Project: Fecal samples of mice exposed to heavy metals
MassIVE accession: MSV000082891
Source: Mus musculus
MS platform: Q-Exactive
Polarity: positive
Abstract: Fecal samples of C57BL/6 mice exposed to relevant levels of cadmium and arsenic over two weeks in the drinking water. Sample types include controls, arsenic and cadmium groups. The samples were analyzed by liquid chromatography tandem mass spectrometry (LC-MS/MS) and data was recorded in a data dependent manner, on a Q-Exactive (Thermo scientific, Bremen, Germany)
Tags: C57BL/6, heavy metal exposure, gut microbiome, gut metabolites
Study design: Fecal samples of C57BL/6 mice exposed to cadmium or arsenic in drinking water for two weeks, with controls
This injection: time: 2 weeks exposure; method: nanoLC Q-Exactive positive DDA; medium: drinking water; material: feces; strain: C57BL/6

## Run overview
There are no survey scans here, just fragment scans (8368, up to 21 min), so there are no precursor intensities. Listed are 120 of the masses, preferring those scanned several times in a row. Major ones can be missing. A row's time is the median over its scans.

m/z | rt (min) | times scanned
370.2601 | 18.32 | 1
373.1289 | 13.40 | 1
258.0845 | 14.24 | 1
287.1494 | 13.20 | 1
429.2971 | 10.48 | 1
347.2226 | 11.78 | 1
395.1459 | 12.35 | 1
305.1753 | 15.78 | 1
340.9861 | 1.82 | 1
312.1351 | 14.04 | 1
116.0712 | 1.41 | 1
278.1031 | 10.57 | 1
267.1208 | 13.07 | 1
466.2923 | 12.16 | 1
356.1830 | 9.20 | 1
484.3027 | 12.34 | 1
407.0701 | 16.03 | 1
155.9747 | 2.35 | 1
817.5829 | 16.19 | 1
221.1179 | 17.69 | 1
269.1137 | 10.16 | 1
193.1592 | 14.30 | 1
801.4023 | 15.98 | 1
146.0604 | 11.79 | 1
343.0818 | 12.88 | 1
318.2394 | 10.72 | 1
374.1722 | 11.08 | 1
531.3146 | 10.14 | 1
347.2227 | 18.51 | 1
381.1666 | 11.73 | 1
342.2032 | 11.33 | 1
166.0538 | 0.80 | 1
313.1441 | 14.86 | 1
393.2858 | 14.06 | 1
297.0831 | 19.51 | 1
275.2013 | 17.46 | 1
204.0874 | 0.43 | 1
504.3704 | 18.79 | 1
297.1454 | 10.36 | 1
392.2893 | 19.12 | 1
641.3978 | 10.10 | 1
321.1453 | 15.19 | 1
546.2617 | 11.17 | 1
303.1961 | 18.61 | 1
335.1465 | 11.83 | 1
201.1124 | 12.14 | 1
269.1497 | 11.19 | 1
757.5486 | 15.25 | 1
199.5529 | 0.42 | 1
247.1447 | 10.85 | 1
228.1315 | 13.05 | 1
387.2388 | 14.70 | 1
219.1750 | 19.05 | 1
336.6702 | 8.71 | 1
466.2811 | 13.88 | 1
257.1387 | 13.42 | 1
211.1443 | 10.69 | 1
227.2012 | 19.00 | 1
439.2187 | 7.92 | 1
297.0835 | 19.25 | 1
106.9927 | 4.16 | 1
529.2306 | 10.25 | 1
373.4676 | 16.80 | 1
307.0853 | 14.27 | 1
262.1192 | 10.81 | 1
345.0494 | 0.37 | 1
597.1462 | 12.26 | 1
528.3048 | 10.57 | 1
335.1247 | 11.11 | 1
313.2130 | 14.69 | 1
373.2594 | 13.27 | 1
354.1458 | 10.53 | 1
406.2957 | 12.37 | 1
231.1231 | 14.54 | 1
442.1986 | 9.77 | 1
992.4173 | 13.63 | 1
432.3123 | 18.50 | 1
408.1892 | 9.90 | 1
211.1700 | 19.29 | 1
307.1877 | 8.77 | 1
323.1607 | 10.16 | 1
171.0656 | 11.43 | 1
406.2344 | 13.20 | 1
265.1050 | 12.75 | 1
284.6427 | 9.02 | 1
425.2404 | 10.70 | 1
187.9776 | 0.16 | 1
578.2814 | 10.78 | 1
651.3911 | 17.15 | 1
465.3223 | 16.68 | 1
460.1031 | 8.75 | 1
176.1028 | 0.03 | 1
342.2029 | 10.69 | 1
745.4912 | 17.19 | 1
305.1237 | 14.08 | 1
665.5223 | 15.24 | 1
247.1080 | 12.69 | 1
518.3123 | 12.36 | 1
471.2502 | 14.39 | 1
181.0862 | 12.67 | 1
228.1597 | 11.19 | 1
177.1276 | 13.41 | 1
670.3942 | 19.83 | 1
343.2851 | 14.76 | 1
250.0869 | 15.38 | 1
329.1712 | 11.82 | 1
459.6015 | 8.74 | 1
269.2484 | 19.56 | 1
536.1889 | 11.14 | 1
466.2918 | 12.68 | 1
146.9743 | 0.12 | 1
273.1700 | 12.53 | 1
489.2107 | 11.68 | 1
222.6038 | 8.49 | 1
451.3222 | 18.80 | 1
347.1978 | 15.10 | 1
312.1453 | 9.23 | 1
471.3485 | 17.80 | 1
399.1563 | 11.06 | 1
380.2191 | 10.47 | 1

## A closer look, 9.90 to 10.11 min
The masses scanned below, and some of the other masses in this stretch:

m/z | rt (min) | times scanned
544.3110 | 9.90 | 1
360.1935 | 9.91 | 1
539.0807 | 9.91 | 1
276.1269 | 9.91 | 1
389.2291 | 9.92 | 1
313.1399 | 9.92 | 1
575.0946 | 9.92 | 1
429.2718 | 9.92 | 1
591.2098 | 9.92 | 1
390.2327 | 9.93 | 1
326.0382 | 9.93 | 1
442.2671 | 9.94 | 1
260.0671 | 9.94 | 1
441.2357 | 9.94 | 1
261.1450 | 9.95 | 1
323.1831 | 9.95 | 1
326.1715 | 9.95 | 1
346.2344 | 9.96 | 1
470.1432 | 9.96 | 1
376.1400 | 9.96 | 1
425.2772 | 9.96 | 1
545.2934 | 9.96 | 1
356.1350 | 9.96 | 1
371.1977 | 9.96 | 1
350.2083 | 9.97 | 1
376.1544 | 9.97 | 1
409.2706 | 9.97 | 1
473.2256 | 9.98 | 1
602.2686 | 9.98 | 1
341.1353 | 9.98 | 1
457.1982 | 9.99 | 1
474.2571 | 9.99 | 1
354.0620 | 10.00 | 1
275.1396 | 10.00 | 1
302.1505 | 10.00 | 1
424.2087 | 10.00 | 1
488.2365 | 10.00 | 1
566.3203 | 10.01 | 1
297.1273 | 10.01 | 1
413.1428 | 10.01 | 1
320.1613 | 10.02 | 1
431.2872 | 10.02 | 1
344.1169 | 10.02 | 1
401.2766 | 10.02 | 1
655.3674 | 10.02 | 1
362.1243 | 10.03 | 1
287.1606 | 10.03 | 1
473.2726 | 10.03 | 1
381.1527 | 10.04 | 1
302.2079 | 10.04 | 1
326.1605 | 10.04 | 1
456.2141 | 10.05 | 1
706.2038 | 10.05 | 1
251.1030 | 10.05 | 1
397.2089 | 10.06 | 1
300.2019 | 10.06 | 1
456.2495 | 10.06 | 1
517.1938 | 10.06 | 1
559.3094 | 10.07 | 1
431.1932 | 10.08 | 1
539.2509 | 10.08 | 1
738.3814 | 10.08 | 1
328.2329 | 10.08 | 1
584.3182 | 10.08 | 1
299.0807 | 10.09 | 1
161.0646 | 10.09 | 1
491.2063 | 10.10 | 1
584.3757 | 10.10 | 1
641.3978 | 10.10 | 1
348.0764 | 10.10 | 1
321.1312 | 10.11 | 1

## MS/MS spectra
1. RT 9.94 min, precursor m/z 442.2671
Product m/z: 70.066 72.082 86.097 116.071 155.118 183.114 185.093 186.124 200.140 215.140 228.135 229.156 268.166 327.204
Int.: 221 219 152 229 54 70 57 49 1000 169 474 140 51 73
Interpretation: Ion C20H36N5O6+, likely [M+H]+ of C20H35N5O6; structure open.
Fragment ions:
- 70.066 = C4H8N+
- 72.082 = C4H10N+
- 86.097 = C5H12N+
- 116.071 = C5H10NO2+
- 155.118 = C8H15N2O+
- 183.114 = C9H15N2O2+
- 185.093 = C8H13N2O3+
- 186.124 = C8H16N3O2+
- 200.140 = C9H18N3O2+
- 215.140 = C10H19N2O3+
- 228.135 = C10H18N3O3+
- 229.156 = C11H21N2O3+
- 268.166 = C13H22N3O3+ (loss of C7H14N2O3)
- 327.204 = C15H27N4O4+ (loss of C5H9NO2)

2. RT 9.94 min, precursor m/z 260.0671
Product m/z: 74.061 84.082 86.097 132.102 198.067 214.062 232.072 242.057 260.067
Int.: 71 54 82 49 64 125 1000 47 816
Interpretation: Ion C12H10N3O4+, likely [M+H]+ of C12H9N3O4; structure open.
Fragment ions:
- 198.067 = C11H8N3O+ (loss of CH2O3)
- 214.062 = C11H8N3O2+ (loss of CH2O2)
- 232.072 = C11H10N3O3+ (loss of CO)
- 242.057 = C12H8N3O3+ (loss of H2O)
- 260.067 = C12H10N3O4+ (precursor)

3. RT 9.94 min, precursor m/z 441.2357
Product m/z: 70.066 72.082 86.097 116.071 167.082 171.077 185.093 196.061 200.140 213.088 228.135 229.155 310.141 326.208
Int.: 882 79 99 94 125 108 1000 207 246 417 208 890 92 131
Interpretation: Ion C20H33N4O7+, likely [M+H]+ of C20H32N4O7; structure open. Class: Polypeptides.
Fragment ions:
- 70.066 = C4H8N+
- 72.082 = C4H10N+
- 86.097 = C5H12N+
- 116.071 = C5H10NO2+
- 167.082 = C8H11N2O2+
- 171.077 = C7H11N2O3+
- 185.093 = C8H13N2O3+
- 196.061 = C9H10NO4+
- 200.140 = C9H18N3O2+
- 213.088 = C9H13N2O4+
- 228.135 = C10H18N3O3+
- 229.155 = C11H21N2O3+
- 310.141 = C14H20N3O5+ (loss of C6H13NO2)
- 326.208 = C16H28N3O4+ (loss of C4H5NO3)

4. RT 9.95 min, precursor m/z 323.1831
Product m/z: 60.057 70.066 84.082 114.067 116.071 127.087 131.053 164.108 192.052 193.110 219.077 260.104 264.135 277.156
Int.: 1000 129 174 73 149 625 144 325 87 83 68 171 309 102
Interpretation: By mass alone: 127.087 C6H11N2O+, 116.071 C5H10NO2+, 114.067 C4H8N3O+, 84.082 C5H10N+, 70.066 C4H8N+. Often a marker: 84.082 (lysine or pipecolate immonium); isomers are possible. Tentative formulas, best first: C14H23N6O3+, score 0.13. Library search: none.

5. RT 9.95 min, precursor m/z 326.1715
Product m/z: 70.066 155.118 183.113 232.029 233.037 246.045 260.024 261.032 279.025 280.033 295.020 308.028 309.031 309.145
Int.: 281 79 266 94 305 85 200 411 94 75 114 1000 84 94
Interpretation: Ion formula C15H24N3O5+; adduct and structure open. This scan alone may not settle the call. Some main peaks are unassigned, so the spectrum may be mixed.

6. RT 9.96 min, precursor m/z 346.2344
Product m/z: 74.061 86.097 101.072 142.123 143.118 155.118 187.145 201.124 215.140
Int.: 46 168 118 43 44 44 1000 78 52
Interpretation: Ion C16H32N3O5+, likely [M+H]+ of C16H31N3O5; structure open.
Fragment ions:
- 74.061 = C3H8NO+
- 86.097 = C5H12N+
- 101.072 = C4H9N2O+
- 142.123 = C8H16NO+
- 143.118 = C7H15N2O+
- 155.118 = C8H15N2O+ (loss of C8H17NO4)
- 187.145 = C9H19N2O2+ (loss of C7H13NO3)
- 201.124 = C9H17N2O3+ (loss of C7H15NO2)
- 215.140 = C10H19N2O3+ (loss of C6H13NO2)

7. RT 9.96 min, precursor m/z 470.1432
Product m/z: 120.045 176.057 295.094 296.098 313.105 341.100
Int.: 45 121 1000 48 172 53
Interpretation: Ion C20H20N7O7+, likely [M+H]+ of C20H19N7O7; structure open. Class: Carboxylic acids and derivatives.
Fragment ions:
- 120.045 = C7H6NO+
- 341.100 = C15H13N6O4+ (loss of C5H7NO3)
Chance of each structure for C20H19N7O7 [M+H]+:
- N=c1nc(O)c2nc(CN(C=O)c3ccc(C(=O)NC(CCC(=O)O)C(=O)O)cc3)cnc2[nH]1 (45%)
- other (55%)

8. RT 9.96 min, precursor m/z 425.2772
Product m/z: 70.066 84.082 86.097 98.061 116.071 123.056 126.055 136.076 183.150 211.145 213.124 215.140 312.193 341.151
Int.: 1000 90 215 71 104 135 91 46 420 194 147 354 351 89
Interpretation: Ion C21H37N4O5+, likely [M+H]+ of C21H36N4O5; structure open.
Fragment ions:
- 70.066 = C4H8N+
- 84.082 = C5H10N+
- 86.097 = C5H12N+
- 98.061 = C5H8NO+
- 116.071 = C5H10NO2+
- 123.056 = C6H7N2O+
- 126.055 = C6H8NO2+
- 136.076 = C8H10NO+
- 183.150 = C10H19N2O+
- 211.145 = C11H19N2O2+
- 213.124 = C10H17N2O3+
- 215.140 = C10H19N2O3+
- 312.193 = C15H26N3O4+ (loss of C6H11NO)
Chance of each structure for C21H36N4O5 [M+H]+:
- CCC(C)C(N)C(=O)N1CCCC1C(=O)N1CCCC1C(=O)NC(C(=O)O)C(C)C (in silico) (12%)
- CC(C)CC(N)C(=O)N1CCCC1C(=O)N1CCCC1C(=O)NC(C(=O)O)C(C)C (in silico) (6%)
- other (82%)

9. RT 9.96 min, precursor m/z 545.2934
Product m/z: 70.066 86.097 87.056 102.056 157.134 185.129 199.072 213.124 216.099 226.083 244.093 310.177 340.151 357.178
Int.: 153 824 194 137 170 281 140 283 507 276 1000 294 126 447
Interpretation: Ion C23H41N6O9+, likely [M+H]+ of C23H40N6O9; structure open.
Fragment ions:
- 70.066 = C4H8N+
- 86.097 = C5H12N+
- 87.056 = C3H7N2O+
- 102.056 = C4H8NO2+
- 157.134 = C8H17N2O+
- 185.129 = C9H17N2O2+
- 199.072 = C8H11N2O4+
- 213.124 = C10H17N2O3+
- 216.099 = C8H14N3O4+
- 226.083 = C9H12N3O4+
- 244.093 = C9H14N3O5+
- 310.177 = C15H24N3O4+
- 340.151 = C15H22N3O6+
- 357.178 = C15H25N4O6+ (loss of C8H16N2O3)

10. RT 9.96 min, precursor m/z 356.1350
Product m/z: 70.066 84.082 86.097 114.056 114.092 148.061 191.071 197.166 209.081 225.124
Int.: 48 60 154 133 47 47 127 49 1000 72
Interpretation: Ion C16H22NO8+, likely [M+H]+ of C16H21NO8; structure open.
Fragment ions:
- 70.066 = C4H8N+
- 84.082 = C5H10N+
- 86.097 = C5H12N+
- 114.056 = C5H8NO2+
- 114.092 = C6H12NO+
- 148.061 = C5H10NO4+
- 191.071 = C11H11O3+ (loss of C5H11NO5)
- 209.081 = C11H13O4+ (loss of C5H9NO4)

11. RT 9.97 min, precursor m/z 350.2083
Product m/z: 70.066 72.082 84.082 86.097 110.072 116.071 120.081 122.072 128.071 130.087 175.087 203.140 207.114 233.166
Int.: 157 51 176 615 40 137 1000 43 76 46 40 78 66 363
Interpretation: [M+H]+ of C18H27N3O4; a weak lead is Phe-Ile-Ala, CCC(C)C(NC(=O)C(N)Cc1ccccc1)C(=O)NC(C)C(=O)O or something close to it. Class: Polypeptides.
Fragment ions:
- 70.066 = C4H8N+
- 72.082 = C4H10N+
- 84.082 = C5H10N+
- 86.097 = C5H12N+
- 110.072 = C5H8N3+
- 116.071 = C5H10NO2+
- 120.081 = C8H10N+
- 122.072 = C6H8N3+
- 128.071 = C6H10NO2+
- 130.087 = C6H12NO2+
- 175.087 = C10H11N2O+ (loss of C8H17NO3)
- 203.140 = C9H19N2O3+ (loss of C9H9NO)
- 207.114 = C11H15N2O2+ (loss of C7H13NO2)
- 233.166 = C14H21N2O+ (loss of C4H7NO3)
Chance of each structure for C18H27N3O4 [M+H]+:
- Phe-Ile-Ala, CCC(C)C(NC(=O)C(N)Cc1ccccc1)C(=O)NC(C)C(=O)O (6%)
- Leu-Phe-Ala, CC(C)CC(N)C(=O)NC(Cc1ccccc1)C(=O)NC(C)C(=O)O (6%)
- Ile-Phe-Ala, CCC(C)C(N)C(=O)NC(Cc1ccccc1)C(=O)NC(C)C(=O)O (4%)
- Phe-Ala-Ile, CCC(C)C(NC(=O)C(C)NC(=O)C(N)Cc1ccccc1)C(=O)O (3%)
- other (81%)

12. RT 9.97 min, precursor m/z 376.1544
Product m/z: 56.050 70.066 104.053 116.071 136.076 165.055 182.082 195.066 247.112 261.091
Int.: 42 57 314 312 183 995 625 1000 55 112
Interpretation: [M+H]+ of C15H25N3O6S; a weak lead is Glu-Met-Pro, CSCCC(NC(=O)C(N)CCC(=O)O)C(=O)N1CCCC1C(=O)O or something close to it. Class: Carboxylic acids and derivatives.
Fragment ions:
- 56.050 = C3H6N+
- 70.066 = C4H8N+
- 104.053 = C4H10NS+
- 116.071 = C5H10NO2+
- 136.076 = C8H10NO+
- 165.055 = C9H9O3+
- 182.082 = C9H12NO3+ (loss of C6H14N2O3S)
- 195.066 = C10H11O4+ (loss of C5H15N3O2S)
- 247.112 = C10H19N2O3S+ (loss of C5H7NO3)
- 261.091 = C10H17N2O4S+ (loss of C5H9NO2)

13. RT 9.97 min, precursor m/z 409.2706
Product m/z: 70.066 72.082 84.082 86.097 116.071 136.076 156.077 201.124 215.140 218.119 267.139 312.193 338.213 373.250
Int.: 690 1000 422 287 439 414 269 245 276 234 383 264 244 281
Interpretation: Ion C22H37N2O5+, likely [M+H]+ of C22H36N2O5; structure open.
Fragment ions:
- 70.066 = C4H8N+
- 72.082 = C4H10N+
- 84.082 = C5H10N+
- 86.097 = C5H12N+
- 116.071 = C5H10NO2+
- 136.076 = C8H10NO+
- 201.124 = C9H17N2O3+
- 215.140 = C10H19N2O3+ (loss of C12H18O2)
- 218.119 = C13H16NO2+ (loss of C9H21NO3)
- 338.213 = C22H28NO2+
- 373.250 = C22H33N2O3+ (loss of 2 H2O)

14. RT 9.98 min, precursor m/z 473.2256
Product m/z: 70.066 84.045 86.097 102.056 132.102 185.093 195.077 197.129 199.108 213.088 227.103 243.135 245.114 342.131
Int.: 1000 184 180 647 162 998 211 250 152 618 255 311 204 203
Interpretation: Ion C20H33N4O9+, likely [M+H]+ of C20H32N4O9; structure open.
Fragment ions:
- 70.066 = C4H8N+
- 84.045 = C4H6NO+
- 86.097 = C5H12N+
- 102.056 = C4H8NO2+
- 132.102 = C6H14NO2+
- 185.093 = C8H13N2O3+
- 195.077 = C9H11N2O3+
- 197.129 = C10H17N2O2+
- 199.108 = C9H15N2O3+
- 213.088 = C9H13N2O4+
- 227.103 = C10H15N2O4+
- 243.135 = C11H19N2O4+
- 245.114 = C10H17N2O5+
- 342.131 = C14H20N3O7+ (loss of C6H13NO2)

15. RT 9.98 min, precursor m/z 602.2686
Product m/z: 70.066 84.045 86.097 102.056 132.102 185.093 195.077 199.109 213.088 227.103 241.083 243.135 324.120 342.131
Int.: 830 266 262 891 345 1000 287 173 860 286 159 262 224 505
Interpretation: Ion C25H40N5O12+, likely [M+H]+ of C25H39N5O12; structure open. Class: Polypeptides.
Fragment ions:
- 70.066 = C4H8N+
- 84.045 = C4H6NO+
- 86.097 = C5H12N+
- 102.056 = C4H8NO2+
- 132.102 = C6H14NO2+
- 185.093 = C8H13N2O3+
- 195.077 = C9H11N2O3+
- 199.109 = C9H15N2O3+
- 213.088 = C9H13N2O4+
- 227.103 = C10H15N2O4+
- 241.083 = C10H13N2O5+
- 243.135 = C11H19N2O4+
- 324.120 = C14H18N3O6+
- 342.131 = C14H20N3O7+
Chance of each structure for C25H39N5O12 [M+H]+:
- CC(C)CC(NC(=O)C(CCC(=O)O)NC(=O)C(CCC(=O)O)NC(=O)C1CCCN1C(=O)C(N)CC(=O)O)C(=O)O (in silico) (5%)
- CCC(C)C(NC(=O)C(CCC(=O)O)NC(=O)C(CCC(=O)O)NC(=O)C1CCCN1C(=O)C(N)CC(=O)O)C(=O)O (in silico) (5%)
- other (90%)

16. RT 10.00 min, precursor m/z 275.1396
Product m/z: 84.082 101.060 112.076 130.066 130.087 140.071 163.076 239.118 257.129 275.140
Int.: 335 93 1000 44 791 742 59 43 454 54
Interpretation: Ion C15H19N2O3+, likely [M+H]+ of C15H18N2O3; structure open.
Fragment ions:
- 84.082 = C5H10N+ (loss of C10H9NO3)
- 101.060 = C5H9O2+ (loss of C10H10N2O)
- 112.076 = C6H10NO+ (loss of C9H9NO2)
- 130.066 = C9H8N+ (loss of C6H11NO3)
- 130.087 = C6H12NO2+ (loss of C9H7NO)
- 140.071 = C7H10NO2+ (loss of C8H9NO)
- 163.076 = C10H11O2+ (loss of C5H8N2O)
- 239.118 = C15H15N2O+ (loss of 2 H2O)
- 257.129 = C15H17N2O2+ (loss of H2O)
- 275.140 = C15H19N2O3+ (precursor)
Chance of each structure for C15H18N2O3 [M+H]+:
- O=C(O)CCCCNCC(=O)c1c[nH]c2ccccc12 (in silico) (10%)
- other (90%)

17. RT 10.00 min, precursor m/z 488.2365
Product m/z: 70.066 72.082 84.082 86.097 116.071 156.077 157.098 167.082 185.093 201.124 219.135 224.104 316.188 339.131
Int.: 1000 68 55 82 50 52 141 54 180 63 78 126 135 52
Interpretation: Ion C20H34N5O9+, likely [M+H]+ of C20H33N5O9; structure open.
Fragment ions:
- 70.066 = C4H8N+
- 72.082 = C4H10N+
- 84.082 = C5H10N+
- 86.097 = C5H12N+
- 116.071 = C5H10NO2+
- 156.077 = C6H10N3O2+
- 157.098 = C7H13N2O2+
- 167.082 = C8H11N2O2+
- 185.093 = C8H13N2O3+
- 201.124 = C9H17N2O3+
- 219.135 = C9H19N2O4+
- 224.104 = C10H14N3O3+
- 316.188 = C14H26N3O5+ (loss of C6H8N2O4)
- 339.131 = C14H19N4O6+ (loss of C6H15NO3)

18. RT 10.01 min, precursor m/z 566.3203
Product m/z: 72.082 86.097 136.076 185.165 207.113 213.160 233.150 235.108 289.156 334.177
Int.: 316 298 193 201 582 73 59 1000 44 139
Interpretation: Ion C27H44N5O8+, likely [M+H]+ of C27H43N5O8; structure open.
Fragment ions:
- 72.082 = C4H10N+
- 86.097 = C5H12N+
- 136.076 = C8H10NO+
- 185.165 = C10H21N2O+
- 207.113 = C11H15N2O2+
- 213.160 = C11H21N2O2+
- 233.150 = C10H21N2O4+
- 289.156 = C16H21N2O3+
- 334.177 = C17H24N3O4+
Chance of each structure for C27H43N5O8 [M+H]+:
- CCC(C)C(NC(=O)C(NC(=O)C(Cc1ccc(O)cc1)NC(=O)C(C)N)C(C)C)C(=O)NC(C(=O)O)C(C)O (in silico) (13%)
- other (87%)

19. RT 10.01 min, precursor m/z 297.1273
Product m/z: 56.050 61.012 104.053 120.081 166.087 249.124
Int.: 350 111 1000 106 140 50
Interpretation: H-Met-Phe-OH, C14H20N2O3S, [M+H]+, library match (level 2). SMILES CSCCC(N)C(=O)NC(Cc1ccccc1)C(=O)O.
Fragment ions:
- 56.050 = C3H6N+
- 61.012 = C2H5S+
- 104.053 = C4H10NS+ from *C(N)CCSC
- 120.081 = C8H10N+ phenylalanine immonium
- 166.087 = C9H12NO2+ from *NC(Cc1ccccc1)C(=O)O
- 249.124 = C13H17N2O3+ (loss of CH4S)

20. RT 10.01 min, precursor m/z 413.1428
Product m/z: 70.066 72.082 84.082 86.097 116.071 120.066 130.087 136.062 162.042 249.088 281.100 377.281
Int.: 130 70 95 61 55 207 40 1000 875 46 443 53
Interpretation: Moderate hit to N6-Threonylcarbamoyladenosine, CC(O)C(NC(=O)Nc1ncnc2c1ncn2C1OC(CO)C(O)C1O)C(=O)O; C15H20N6O8 as [M+H]+. The formula is firmer than the structure.
Fragment ions:
- 120.066 = C4H10NO3+
- 136.062 = C5H6N5+
- 281.100 = C10H13N6O4+ (loss of C5H8O4)

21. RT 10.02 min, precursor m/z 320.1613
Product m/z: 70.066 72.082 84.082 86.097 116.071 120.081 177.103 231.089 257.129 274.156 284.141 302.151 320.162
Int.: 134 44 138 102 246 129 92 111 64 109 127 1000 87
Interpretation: Ion C16H22N3O4+, likely [M+H]+ of C16H21N3O4; structure open.
Fragment ions:
- 70.066 = C4H8N+
- 72.082 = C4H10N+
- 84.082 = C5H10N+
- 86.097 = C5H12N+
- 116.071 = C5H10NO2+
- 120.081 = C8H10N+
- 177.103 = C10H13N2O+ (loss of C6H9NO3)
- 257.129 = C15H17N2O2+ (loss of CH5NO2)
- 274.156 = C15H20N3O2+ (loss of CH2O2)
- 284.141 = C16H18N3O2+ (loss of 2 H2O)
- 302.151 = C16H20N3O3+ (loss of H2O)
- 320.162 = C16H22N3O4+ (precursor)
Chance of each structure for C16H21N3O4 [M+H]+:
- Gly-Phe-Pro, NCC(=O)NC(Cc1ccccc1)C(=O)N1CCCC1C(=O)O (35%)
- Phe-Gly-Pro, NC(Cc1ccccc1)C(=O)NCC(=O)N1CCCC1C(=O)O (8%)
- other (57%)

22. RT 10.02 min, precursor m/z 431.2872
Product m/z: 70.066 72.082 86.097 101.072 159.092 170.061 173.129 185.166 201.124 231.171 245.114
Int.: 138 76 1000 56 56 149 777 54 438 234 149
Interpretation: Ion C20H39N4O6+, likely [M+H]+ of C20H38N4O6; structure open.
Fragment ions:
- 70.066 = C4H8N+
- 72.082 = C4H10N+
- 86.097 = C5H12N+
- 101.072 = C4H9N2O+
- 159.092 = C10H11N2+
- 170.061 = C11H8NO+
- 173.129 = C8H17N2O2+
- 185.166 = C10H21N2O+
- 201.124 = C9H17N2O3+
- 231.171 = C11H23N2O3+
- 245.114 = C10H17N2O5+ (loss of C10H22N2O)

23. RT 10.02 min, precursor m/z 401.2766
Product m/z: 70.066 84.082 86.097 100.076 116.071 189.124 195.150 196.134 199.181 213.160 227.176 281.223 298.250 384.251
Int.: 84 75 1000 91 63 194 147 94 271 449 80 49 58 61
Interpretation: Ion C19H37N4O5+, likely [M+H]+ of C19H36N4O5; structure open.
Fragment ions:
- 70.066 = C4H8N+
- 84.082 = C5H10N+
- 86.097 = C5H12N+
- 100.076 = C5H10NO+
- 116.071 = C5H10NO2+
- 189.124 = C8H17N2O3+
- 195.150 = C11H19N2O+
- 196.134 = C11H18NO2+
- 199.181 = C11H23N2O+
- 213.160 = C11H21N2O2+ (loss of C8H16N2O3)
- 227.176 = C12H23N2O2+ (loss of C7H14N2O3)
- 281.223 = C16H29N2O2+ (loss of C3H8N2O3)
- 298.250 = C16H32N3O2+ (loss of C3H5NO3)
- 384.251 = C19H34N3O5+ (loss of NH3)

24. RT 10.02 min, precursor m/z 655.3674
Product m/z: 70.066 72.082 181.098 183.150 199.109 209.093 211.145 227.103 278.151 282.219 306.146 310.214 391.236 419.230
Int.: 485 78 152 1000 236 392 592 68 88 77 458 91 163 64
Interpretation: Ion formula probably C30H51N6O10+.
Fragment ions:
- 70.066 = C4H8N+
- 72.082 = C4H10N+
- 181.098 = C9H13N2O2+
- 183.150 = C10H19N2O+
- 199.109 = C9H15N2O3+
- 209.093 = C10H13N2O3+
- 211.145 = C11H19N2O2+
- 227.103 = C10H15N2O4+
- 278.151 = C14H20N3O3+
- 282.219 = C15H28N3O2+
- 306.146 = C15H20N3O4+
- 310.214 = C16H28N3O3+

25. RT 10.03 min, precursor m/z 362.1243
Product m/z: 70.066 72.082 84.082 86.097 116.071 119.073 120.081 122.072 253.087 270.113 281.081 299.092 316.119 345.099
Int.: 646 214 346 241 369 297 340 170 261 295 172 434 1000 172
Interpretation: Ion formula C18H20NO7+; adduct and structure open.
Fragment ions:
- 70.066 = C4H8N+
- 72.082 = C4H10N+
- 84.082 = C5H10N+
- 86.097 = C5H12N+
- 116.071 = C5H10NO2+
- 119.073 = C8H9N+•
- 120.081 = C8H10N+
- 253.087 = C16H13O3+ (loss of C2H7NO4)
- 270.113 = C16H16NO3+ (loss of C2H4O4)
- 281.081 = C17H13O4+
- 299.092 = C17H15O5+ (loss of CH5NO2)
- 316.119 = C17H18NO5+ (loss of CH2O2)
- 345.099 = C18H17O7+ (loss of NH3)

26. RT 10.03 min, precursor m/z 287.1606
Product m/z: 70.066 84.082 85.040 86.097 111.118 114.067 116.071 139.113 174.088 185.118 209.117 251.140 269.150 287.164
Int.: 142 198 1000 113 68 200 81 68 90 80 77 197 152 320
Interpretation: Ion formula probably C13H23N2O5+. This ion alone may not settle the call.
Fragment ions:
- 70.066 = C4H8N+
- 84.082 = C5H10N+
- 85.040 = C3H5N2O+
- 86.097 = C5H12N+
- 111.118 = C8H15+ (loss of C5H8N2O5)
- 116.071 = C5H10NO2+ (loss of C8H13NO3)
- 139.113 = C9H15O+ (loss of C4H8N2O4)
- 185.118 = C10H17O3+ (loss of C3H6N2O2)
- 251.140 = C13H19N2O3+ (loss of 2 H2O)
- 269.150 = C13H21N2O4+ (loss of H2O)
- 287.164 = C13H23N2O5+ (precursor)

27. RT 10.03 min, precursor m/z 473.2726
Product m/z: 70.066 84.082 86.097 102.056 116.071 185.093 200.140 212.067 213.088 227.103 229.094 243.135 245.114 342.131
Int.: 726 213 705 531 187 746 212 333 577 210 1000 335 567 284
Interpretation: By mass alone: 116.071 C5H10NO2+, 102.056 C4H8NO2+, 86.097 C5H12N+, 84.082 C5H10N+, 70.066 C4H8N+. Often a marker: 84.082 (lysine or pipecolate immonium), 70.066 (proline immonium); isomers are possible. Formula: undetermined. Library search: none.

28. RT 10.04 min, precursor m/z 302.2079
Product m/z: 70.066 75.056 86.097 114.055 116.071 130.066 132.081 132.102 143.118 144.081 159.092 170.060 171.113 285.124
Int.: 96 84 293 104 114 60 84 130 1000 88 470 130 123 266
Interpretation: Ion C14H28N3O4+, likely [M+H]+ of C14H27N3O4; structure open.
Fragment ions:
- 70.066 = C4H8N+
- 75.056 = C2H7N2O+
- 86.097 = C5H12N+
- 114.055 = C5H8NO2+ (loss of C9H20N2O2)
- 116.071 = C5H10NO2+ (loss of C9H18N2O2)
- 130.066 = C9H8N+
- 132.081 = C9H10N+
- 132.102 = C6H14NO2+ (loss of C8H14N2O2)
- 143.118 = C7H15N2O+ (loss of C7H13NO3)
- 144.081 = C10H10N+
- 159.092 = C10H11N2+
- 171.113 = C8H15N2O2+ (loss of C6H13NO2)

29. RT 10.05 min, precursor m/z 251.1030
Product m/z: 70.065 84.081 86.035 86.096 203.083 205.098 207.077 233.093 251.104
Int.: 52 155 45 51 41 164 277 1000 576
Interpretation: Ion formula C12H15N2O4+; adduct and structure open.
Fragment ions:
- 70.065 = C4H8N+ (loss of C8H7NO4)
- 84.081 = C5H10N+ (loss of C7H5NO4)
- 203.083 = C11H11N2O2+ (loss of CH4O2)
- 205.098 = C11H13N2O2+ (loss of CH2O2)
- 207.077 = C10H11N2O3+ (loss of C2H4O)
- 233.093 = C12H13N2O3+ (loss of H2O)
- 251.104 = C12H15N2O4+ (precursor)

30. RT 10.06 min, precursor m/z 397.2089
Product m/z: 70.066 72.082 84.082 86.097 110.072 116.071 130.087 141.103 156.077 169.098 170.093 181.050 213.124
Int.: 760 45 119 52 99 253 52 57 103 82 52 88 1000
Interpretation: Ion C18H29N4O6+, likely [M+H]+ of C18H28N4O6; structure open. Class: Polypeptides.
Fragment ions:
- 70.066 = C4H8N+
- 72.082 = C4H10N+
- 84.082 = C5H10N+
- 86.097 = C5H12N+
- 110.072 = C5H8N3+
- 116.071 = C5H10NO2+
- 130.087 = C6H12NO2+
- 141.103 = C7H13N2O+
- 156.077 = C6H10N3O2+
- 169.098 = C8H13N2O2+
- 170.093 = C7H12N3O2+
- 181.050 = C9H9O4+
- 213.124 = C10H17N2O3+ (loss of C8H12N2O3)
Chance of each structure for C18H28N4O6 [M+H]+:
- CC(=O)NC(C)C(=O)NC(C)C(=O)N1CCCC1C(=O)N1CCCC1C(=O)O (in silico) (13%)
- other (87%)

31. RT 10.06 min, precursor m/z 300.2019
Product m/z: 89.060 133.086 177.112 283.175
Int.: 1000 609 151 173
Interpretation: [M+NH4]+ of C12H26O7: Hexaethylene glycol, OCCOCCOCCOCCOCCOCCO, or an isomer much like it. Class: Organooxygen compounds.
Fragment ions:
- 89.060 = C4H9O2+
- 133.086 = C6H13O3+
Chance of each structure for C12H26O7 [M+NH4]+:
- Hexaethylene glycol, OCCOCCOCCOCCOCCOCCO (47%)
- other (53%)

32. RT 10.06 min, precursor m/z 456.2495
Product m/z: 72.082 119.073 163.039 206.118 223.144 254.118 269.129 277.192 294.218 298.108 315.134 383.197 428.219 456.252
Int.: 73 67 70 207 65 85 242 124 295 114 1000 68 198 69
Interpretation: Ion formula probably C25H34N3O5+.
Fragment ions:
- 72.082 = C4H10N+
- 163.039 = C9H7O3+
- 206.118 = C12H16NO2+
- 223.144 = C12H19N2O2+
- 254.118 = C16H16NO2+
- 269.129 = C16H17N2O2+ (loss of C9H17NO3)
- 277.192 = C16H25N2O2+ (loss of C9H9NO3)
- 294.218 = C16H28N3O2+ (loss of C9H6O3)
- 298.108 = C17H16NO4+ (loss of C8H18N2O)
- 383.197 = C22H27N2O4+ (loss of C3H7NO)
- 428.219 = C23H30N3O5+ (loss of C2H4)
- 456.252 = C25H34N3O5+ (precursor)
Chance of each structure for C25H33N3O5 [M+H]+:
- NCCCCN(CCCNC(=O)CCc1ccc(O)cc1)C(=O)C=Cc1ccc(O)c(O)c1 (in silico) (8%)
- O=C(C=Cc1ccc(O)c(O)c1)NCCCCNCCCNC(=O)CCc1ccc(O)cc1 (in silico) (3%)
- other (89%)

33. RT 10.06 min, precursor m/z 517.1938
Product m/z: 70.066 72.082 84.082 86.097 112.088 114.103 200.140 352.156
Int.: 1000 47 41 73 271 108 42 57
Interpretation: By mass alone: 114.103 C5H12N3+, 112.088 C5H10N3+, 86.097 C5H12N+, 70.066 C4H8N+. Often a marker: 70.066 (proline immonium); isomers are possible. Formula: undetermined. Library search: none.

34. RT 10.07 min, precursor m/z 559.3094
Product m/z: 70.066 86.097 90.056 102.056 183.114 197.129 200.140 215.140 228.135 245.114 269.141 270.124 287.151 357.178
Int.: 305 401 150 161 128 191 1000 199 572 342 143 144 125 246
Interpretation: By mass alone: 102.056 C4H8NO2+, 90.056 C3H8NO2+, 86.097 C5H12N+, 70.066 C4H8N+. Often a marker: 86.097 (leucine or isoleucine immonium), 70.066 (proline immonium); isomers are possible. Formula: undetermined. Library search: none.

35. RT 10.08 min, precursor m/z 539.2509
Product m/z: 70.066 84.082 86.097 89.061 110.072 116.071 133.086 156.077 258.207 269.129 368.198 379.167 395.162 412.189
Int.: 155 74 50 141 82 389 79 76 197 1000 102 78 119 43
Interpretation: Ion C28H35N4O7+, likely [M+H]+ of C28H34N4O7; structure open.
Fragment ions:
- 70.066 = C4H8N+
- 84.082 = C5H10N+
- 86.097 = C5H12N+
- 110.072 = C5H8N3+
- 116.071 = C5H10NO2+
- 156.077 = C6H10N3O2+
- 258.207 = C14H28NO3+
- 269.129 = C16H17N2O2+
- 368.198 = C21H26N3O3+ (loss of C7H9NO4)
- 379.167 = C22H23N2O4+ (loss of C6H12N2O3)
- 395.162 = C22H23N2O5+ (loss of C6H12N2O2)
- 412.189 = C22H26N3O5+ (loss of C6H9NO2)
Chance of each structure for C28H34N4O7 [M+H]+:
- CC(C)C1NC(=O)C(N)Cc2ccc(O)c(c2)Oc2ccc(cc2)CC(C(=O)N2CCCC2C(=O)O)NC1=O (in silico) (13%)
- other (87%)

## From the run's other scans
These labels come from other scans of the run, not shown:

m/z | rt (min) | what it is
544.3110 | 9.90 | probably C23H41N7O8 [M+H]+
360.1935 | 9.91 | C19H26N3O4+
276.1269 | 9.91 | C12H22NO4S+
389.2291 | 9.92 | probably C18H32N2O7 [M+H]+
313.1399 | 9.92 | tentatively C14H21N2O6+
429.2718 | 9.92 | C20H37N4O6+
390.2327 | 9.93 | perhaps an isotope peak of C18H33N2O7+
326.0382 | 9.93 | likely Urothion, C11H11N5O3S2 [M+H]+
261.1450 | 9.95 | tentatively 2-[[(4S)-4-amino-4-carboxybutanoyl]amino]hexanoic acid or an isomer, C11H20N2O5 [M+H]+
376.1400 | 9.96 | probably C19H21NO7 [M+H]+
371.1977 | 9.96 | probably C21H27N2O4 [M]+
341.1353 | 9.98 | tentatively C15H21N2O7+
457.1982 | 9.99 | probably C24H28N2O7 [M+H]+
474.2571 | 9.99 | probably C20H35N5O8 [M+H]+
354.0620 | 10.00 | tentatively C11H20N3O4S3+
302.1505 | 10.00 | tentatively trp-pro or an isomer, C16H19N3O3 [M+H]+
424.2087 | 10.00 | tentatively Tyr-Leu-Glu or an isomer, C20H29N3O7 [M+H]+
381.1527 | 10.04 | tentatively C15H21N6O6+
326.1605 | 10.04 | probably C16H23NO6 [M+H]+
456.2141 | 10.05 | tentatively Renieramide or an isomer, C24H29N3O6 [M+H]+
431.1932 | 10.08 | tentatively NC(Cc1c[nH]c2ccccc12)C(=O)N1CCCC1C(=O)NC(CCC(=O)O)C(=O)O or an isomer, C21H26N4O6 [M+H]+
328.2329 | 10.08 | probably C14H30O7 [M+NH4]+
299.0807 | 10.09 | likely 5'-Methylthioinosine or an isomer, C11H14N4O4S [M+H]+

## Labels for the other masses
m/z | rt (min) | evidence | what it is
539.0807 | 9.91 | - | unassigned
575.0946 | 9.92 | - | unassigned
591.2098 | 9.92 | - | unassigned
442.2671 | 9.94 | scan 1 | probably C20H35N5O6 [M+H]+
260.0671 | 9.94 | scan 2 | probably C12H9N3O4 [M+H]+
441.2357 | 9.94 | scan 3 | probably C20H32N4O7 [M+H]+
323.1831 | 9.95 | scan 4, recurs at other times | unassigned (perhaps background, or a peak's tail)
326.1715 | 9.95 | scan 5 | probably C15H24N3O5+ (the spectrum may be mixed)
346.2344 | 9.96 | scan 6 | probably C16H31N3O5 [M+H]+
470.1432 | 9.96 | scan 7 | probably C20H19N7O7 [M+H]+
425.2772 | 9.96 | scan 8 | probably C21H36N4O5 [M+H]+
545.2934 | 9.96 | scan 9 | probably C23H40N6O9 [M+H]+
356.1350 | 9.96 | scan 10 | probably C16H21NO8 [M+H]+
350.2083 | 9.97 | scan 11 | tentatively Phe-Ile-Ala or an isomer, C18H27N3O4 [M+H]+
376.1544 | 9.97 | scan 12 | tentatively Glu-Met-Pro or an isomer, C15H25N3O6S [M+H]+
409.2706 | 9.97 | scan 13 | probably C22H36N2O5 [M+H]+
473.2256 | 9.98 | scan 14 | probably C20H32N4O9 [M+H]+
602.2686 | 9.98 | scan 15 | probably C25H39N5O12 [M+H]+
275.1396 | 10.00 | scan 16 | probably C15H18N2O3 [M+H]+
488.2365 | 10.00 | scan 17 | probably C20H33N5O9 [M+H]+
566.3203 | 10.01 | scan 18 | probably C27H43N5O8 [M+H]+
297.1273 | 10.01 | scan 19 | putatively H-Met-Phe-OH, C14H20N2O3S [M+H]+
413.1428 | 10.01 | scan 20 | tentatively N6-Threonylcarbamoyladenosine or an isomer, C15H20N6O8 [M+H]+
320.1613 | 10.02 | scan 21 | probably C16H21N3O4 [M+H]+
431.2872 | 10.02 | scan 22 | probably C20H38N4O6 [M+H]+
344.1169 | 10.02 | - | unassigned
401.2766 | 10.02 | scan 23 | probably C19H36N4O5 [M+H]+
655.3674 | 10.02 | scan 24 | tentatively C30H51N6O10+
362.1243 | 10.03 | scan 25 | C18H20NO7+
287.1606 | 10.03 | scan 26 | tentatively C13H23N2O5+
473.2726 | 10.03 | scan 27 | unassigned
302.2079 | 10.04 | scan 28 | probably C14H27N3O4 [M+H]+
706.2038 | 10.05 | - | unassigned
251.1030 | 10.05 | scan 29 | C12H15N2O4+
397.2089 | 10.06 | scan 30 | probably C18H28N4O6 [M+H]+
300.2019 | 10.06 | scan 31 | Hexaethylene glycol or an isomer, C12H26O7 [M+NH4]+, usually a lab contaminant
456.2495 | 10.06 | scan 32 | tentatively C25H34N3O5+
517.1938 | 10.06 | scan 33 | unassigned
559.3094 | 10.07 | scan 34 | unassigned
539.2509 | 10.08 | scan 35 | probably C28H34N4O7 [M+H]+
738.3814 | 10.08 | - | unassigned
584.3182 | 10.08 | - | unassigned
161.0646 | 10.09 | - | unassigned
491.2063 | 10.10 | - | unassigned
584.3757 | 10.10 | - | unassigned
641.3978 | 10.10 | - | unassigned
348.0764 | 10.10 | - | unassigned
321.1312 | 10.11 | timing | probably [M+K]+ of the molecule that gives 300.2019 (Hexaethylene glycol or an isomer), usually a lab contaminant

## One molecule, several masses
- At 10.06 min, 2 masses probably come from one molecule, Hexaethylene glycol or an isomer (C12H26O7), usually a lab contaminant: 300.2019 [M+NH4]+ and 321.1312 [M+K]+.